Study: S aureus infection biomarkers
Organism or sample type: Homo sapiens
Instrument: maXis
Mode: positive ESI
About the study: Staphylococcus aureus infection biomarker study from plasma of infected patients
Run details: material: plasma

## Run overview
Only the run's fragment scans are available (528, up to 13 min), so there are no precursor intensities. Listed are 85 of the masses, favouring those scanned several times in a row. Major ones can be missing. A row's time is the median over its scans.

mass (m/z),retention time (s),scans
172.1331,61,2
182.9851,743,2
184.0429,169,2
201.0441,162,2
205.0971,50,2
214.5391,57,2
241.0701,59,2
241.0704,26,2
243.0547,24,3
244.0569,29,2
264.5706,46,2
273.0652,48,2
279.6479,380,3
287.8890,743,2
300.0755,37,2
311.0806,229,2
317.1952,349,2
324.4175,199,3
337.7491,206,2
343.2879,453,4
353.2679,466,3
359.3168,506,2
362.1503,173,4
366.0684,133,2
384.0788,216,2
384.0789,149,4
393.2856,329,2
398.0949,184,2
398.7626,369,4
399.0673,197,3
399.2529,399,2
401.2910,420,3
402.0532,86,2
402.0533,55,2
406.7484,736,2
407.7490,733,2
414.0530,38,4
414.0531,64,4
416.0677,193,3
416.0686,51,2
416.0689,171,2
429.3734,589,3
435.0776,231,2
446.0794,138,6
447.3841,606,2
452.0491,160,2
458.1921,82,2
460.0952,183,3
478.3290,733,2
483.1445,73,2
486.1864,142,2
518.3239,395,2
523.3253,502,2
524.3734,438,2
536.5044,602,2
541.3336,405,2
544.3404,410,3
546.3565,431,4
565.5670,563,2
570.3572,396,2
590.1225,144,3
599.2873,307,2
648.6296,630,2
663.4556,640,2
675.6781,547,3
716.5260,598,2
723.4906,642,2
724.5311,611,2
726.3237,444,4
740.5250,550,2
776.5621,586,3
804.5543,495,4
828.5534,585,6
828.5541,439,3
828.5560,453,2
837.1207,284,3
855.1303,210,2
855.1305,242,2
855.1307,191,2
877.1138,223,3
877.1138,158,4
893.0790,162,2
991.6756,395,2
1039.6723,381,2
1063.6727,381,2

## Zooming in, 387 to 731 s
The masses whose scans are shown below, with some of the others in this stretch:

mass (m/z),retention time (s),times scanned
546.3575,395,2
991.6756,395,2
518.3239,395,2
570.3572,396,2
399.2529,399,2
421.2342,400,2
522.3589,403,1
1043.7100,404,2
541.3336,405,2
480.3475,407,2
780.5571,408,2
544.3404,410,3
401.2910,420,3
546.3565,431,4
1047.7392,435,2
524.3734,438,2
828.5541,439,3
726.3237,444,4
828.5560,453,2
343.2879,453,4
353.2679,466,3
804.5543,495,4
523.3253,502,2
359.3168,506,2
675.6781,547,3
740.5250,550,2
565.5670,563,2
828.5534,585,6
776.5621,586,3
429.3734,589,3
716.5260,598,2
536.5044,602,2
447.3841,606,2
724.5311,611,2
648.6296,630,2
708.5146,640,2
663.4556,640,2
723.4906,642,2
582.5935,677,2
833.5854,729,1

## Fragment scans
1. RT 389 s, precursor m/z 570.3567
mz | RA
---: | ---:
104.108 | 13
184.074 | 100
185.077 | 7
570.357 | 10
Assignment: Fragments are those of a lysophosphatidylcholine. Mass fits LPC 22:5, C30H52NO7P, as [M+H]+.
Assigned peaks: m/z 104.108 C5H14NO+; m/z 184.074 C5H15NO4P+; m/z 570.357 precursor

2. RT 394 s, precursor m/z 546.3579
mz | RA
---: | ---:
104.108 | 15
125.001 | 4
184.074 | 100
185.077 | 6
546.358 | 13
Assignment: LPC 20:3, C28H52NO7P, [M+H]+; lysophosphatidylcholine by its class-specific fragments.
Assigned peaks: m/z 104.108 C5H14NO+; m/z 546.358 precursor

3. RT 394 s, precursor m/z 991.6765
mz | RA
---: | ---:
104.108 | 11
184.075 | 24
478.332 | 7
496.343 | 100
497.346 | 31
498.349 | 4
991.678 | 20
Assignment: The ion is C48H101N2O14P2+. Estimated probability 0.98.
Assigned peaks: m/z 104.108 C5H14NO+; m/z 991.678 precursor

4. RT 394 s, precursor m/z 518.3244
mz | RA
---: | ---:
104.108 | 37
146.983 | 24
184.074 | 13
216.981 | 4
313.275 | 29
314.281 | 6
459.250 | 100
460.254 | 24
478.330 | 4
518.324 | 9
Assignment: [M+Na]+ of C24H50NO7P. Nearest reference: LPC 16:0; the fit is partial.
Assigned peaks: m/z 104.108 C5H14NO+; m/z 313.275 C19H37O3+; m/z 459.250 C21H41NaO7P+ (loss of C3H9N); m/z 518.324 precursor

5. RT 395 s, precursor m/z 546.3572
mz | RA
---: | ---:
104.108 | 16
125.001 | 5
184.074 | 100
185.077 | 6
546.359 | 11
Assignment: lysophosphatidylcholine; LPC 20:3; C28H52NO7P; [M+H]+. Double-bond position and branching are not determined.
Assigned peaks: m/z 104.108 C5H14NO+; m/z 546.359 precursor

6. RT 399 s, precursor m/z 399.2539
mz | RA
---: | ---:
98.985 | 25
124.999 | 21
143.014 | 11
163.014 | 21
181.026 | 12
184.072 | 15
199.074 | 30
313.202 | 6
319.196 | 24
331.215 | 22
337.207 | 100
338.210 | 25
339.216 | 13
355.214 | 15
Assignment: Best ion formula, uncertain: C18H40O7P+. A better scan would help confirm this. Some main peaks are unassigned, so the spectrum may be mixed.

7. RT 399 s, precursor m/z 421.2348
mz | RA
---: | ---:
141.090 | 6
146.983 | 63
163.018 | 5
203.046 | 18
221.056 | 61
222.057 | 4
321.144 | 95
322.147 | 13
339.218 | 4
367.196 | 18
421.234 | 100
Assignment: The ion is C18H39NaO7P+. Estimated probability 1.00.
Assigned peaks: m/z 321.144 C12H27NaO6P+ (loss of C6H12O); m/z 421.234 precursor

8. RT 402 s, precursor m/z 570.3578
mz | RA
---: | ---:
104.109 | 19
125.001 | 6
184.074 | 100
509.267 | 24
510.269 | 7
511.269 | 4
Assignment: Probably LPC 22:5, C30H52NO7P, as [M+H]+. Estimated probability 0.87.
Assigned peaks: m/z 104.109 C5H14NO+

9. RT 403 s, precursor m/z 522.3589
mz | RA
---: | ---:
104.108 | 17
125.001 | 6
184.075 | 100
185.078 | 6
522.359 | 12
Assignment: lysophosphatidylcholine; LPC 18:1; C26H52NO7P; [M+H]+.
Assigned peaks: m/z 104.108 C5H14NO+; m/z 522.359 precursor

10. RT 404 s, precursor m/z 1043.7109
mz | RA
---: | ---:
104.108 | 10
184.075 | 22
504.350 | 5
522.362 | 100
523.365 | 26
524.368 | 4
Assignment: Comes out with scan 9, and together they fit one molecule, C26H52NO7P, as [M+H]+ there and [2M+H]+ here. So this ion is probably C52H105N2O14P2+.

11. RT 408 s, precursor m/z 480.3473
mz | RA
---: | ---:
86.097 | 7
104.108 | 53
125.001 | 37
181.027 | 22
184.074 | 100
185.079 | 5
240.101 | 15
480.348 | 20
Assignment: The ion is C24H51NO6P+. Estimated probability 1.00. Class: Glycerophospholipids.
Assigned peaks: m/z 86.097 C5H12N+; m/z 104.108 C5H14NO+; m/z 480.348 precursor

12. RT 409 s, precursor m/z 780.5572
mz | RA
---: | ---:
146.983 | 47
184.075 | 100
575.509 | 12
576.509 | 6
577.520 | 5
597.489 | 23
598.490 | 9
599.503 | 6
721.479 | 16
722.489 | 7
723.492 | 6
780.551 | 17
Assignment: Best ion formula, uncertain: C42H80NNaO8P+. Estimated probability 0.62.
Assigned peaks: m/z 575.509 C37H67O4+; m/z 721.479 C39H71NaO8P+ (loss of C3H9N); m/z 723.492 C39H73NaO8P+ (loss of C3H7N); m/z 780.551 precursor

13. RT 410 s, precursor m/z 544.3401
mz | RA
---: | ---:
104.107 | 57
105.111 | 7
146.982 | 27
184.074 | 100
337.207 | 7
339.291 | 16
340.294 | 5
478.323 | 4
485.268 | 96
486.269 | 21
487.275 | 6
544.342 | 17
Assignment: The ion is C26H52NNaO7P+. Estimated probability 1.00.
Assigned peaks: m/z 104.107 C5H14NO+; m/z 146.982 C2H5NaO4P+; m/z 478.323 C22H50NNaO6P+ (loss of C4H2O); m/z 485.268 C23H43NaO7P+ (loss of C3H9N); m/z 544.342 precursor

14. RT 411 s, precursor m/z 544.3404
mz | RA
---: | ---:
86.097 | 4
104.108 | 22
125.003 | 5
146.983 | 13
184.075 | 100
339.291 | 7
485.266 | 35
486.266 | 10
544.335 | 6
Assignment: The ion is C26H52NNaO7P+. Estimated probability 0.95. Class: Glycerophospholipids.
Assigned peaks: m/z 86.097 C5H12N+; m/z 104.108 C5H14NO+; m/z 146.983 C2H5NaO4P+; m/z 485.266 C23H43NaO7P+ (loss of C3H9N); m/z 544.335 precursor

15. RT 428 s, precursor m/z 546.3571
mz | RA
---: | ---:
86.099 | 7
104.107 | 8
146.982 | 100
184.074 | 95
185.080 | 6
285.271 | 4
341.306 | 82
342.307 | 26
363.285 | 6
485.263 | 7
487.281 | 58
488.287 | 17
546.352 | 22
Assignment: The ion is C26H54NNaO7P+. Estimated probability 1.00. Class: Glycerophospholipids.
Assigned peaks: m/z 104.107 C5H14NO+; m/z 146.982 C2H5NaO4P+; m/z 341.306 C21H41O3+; m/z 487.281 C23H45NaO7P+ (loss of C3H9N); m/z 546.352 precursor

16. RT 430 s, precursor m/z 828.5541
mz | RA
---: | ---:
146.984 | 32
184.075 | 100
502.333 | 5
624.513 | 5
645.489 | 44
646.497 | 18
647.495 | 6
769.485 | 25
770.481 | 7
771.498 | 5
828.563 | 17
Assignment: Best ion formula, uncertain: C46H80NNaO8P+. Estimated probability 0.89.
Assigned peaks: m/z 146.984 C4H4O4P+; m/z 769.485 C43H71NaO8P+ (loss of C3H9N); m/z 770.481 C42H70NNaO8P+ (loss of C4H10); m/z 771.498 C43H73NaO8P+ (loss of C3H7N)

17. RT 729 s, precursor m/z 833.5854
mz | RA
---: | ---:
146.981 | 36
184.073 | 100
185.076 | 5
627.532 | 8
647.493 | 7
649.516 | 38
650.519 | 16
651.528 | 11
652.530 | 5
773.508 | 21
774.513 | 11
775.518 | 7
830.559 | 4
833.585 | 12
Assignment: A weak lead: PC 40:7, C48H82NO8P, [M+H]+. What was isolated is the M+1 isotope of that ion. Estimated probability 0.57.

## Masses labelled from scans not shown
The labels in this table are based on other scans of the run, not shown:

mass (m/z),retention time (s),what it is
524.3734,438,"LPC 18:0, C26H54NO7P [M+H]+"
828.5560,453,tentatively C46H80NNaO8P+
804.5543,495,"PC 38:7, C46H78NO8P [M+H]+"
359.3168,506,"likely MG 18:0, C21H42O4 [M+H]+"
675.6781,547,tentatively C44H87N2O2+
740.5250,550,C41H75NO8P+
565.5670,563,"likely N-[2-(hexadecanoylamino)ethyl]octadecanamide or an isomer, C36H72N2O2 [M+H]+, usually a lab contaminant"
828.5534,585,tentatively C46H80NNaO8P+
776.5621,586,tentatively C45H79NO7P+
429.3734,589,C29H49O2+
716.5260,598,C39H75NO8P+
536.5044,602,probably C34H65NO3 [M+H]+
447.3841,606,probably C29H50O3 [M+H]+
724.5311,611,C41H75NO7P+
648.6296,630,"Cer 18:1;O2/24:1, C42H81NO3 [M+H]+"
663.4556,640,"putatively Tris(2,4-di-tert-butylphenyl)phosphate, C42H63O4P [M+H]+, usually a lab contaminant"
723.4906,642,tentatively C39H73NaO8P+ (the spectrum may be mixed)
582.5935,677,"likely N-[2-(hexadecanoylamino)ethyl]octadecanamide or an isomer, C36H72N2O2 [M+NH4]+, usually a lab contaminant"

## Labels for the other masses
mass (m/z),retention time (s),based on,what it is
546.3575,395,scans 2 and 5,"LPC 20:3, C28H52NO7P [M+H]+"
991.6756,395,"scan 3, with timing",probably [2M+H]+ of the molecule that gives 518.3239 (tentatively LPC 16:0 or an isomer)
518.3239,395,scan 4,"tentatively LPC 16:0 or an isomer, C24H50NO7P [M+Na]+"
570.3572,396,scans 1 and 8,"LPC 22:5, C30H52NO7P [M+H]+"
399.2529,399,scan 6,tentatively C18H40O7P+ (the spectrum may be mixed)
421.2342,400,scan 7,C18H39NaO7P+
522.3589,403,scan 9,"LPC 18:1, C26H52NO7P [M+H]+"
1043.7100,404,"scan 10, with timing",probably [2M+H]+ of the molecule that gives 522.3589 (LPC 18:1)
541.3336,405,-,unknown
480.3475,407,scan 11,C24H51NO6P+
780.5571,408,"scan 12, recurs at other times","tentatively C42H80NNaO8P+ (perhaps background, or a peak's tail)"
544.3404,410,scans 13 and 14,C26H52NNaO7P+
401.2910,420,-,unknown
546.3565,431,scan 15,C26H54NNaO7P+
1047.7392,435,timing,probably [2M+H]+ of the molecule that gives 524.3734 (LPC 18:0)
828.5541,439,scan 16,tentatively C46H80NNaO8P+
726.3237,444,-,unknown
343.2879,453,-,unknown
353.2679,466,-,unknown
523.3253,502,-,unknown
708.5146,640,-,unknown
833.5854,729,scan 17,perhaps an isotope peak of C48H83NO8P+

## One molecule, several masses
- At 395 s, 2 masses probably come from one molecule, tentatively LPC 16:0 or an isomer (C24H50NO7P): 518.3239 [M+Na]+ and 991.6756 [2M+H]+.
- At 403 s, 2 masses probably come from one molecule, LPC 18:1 (C26H52NO7P): 522.3589 [M+H]+ and 1043.7100 [2M+H]+.
- At 438 s, 2 masses probably come from one molecule, LPC 18:0 (C26H54NO7P): 524.3734 [M+H]+ and 1047.7392 [2M+H]+.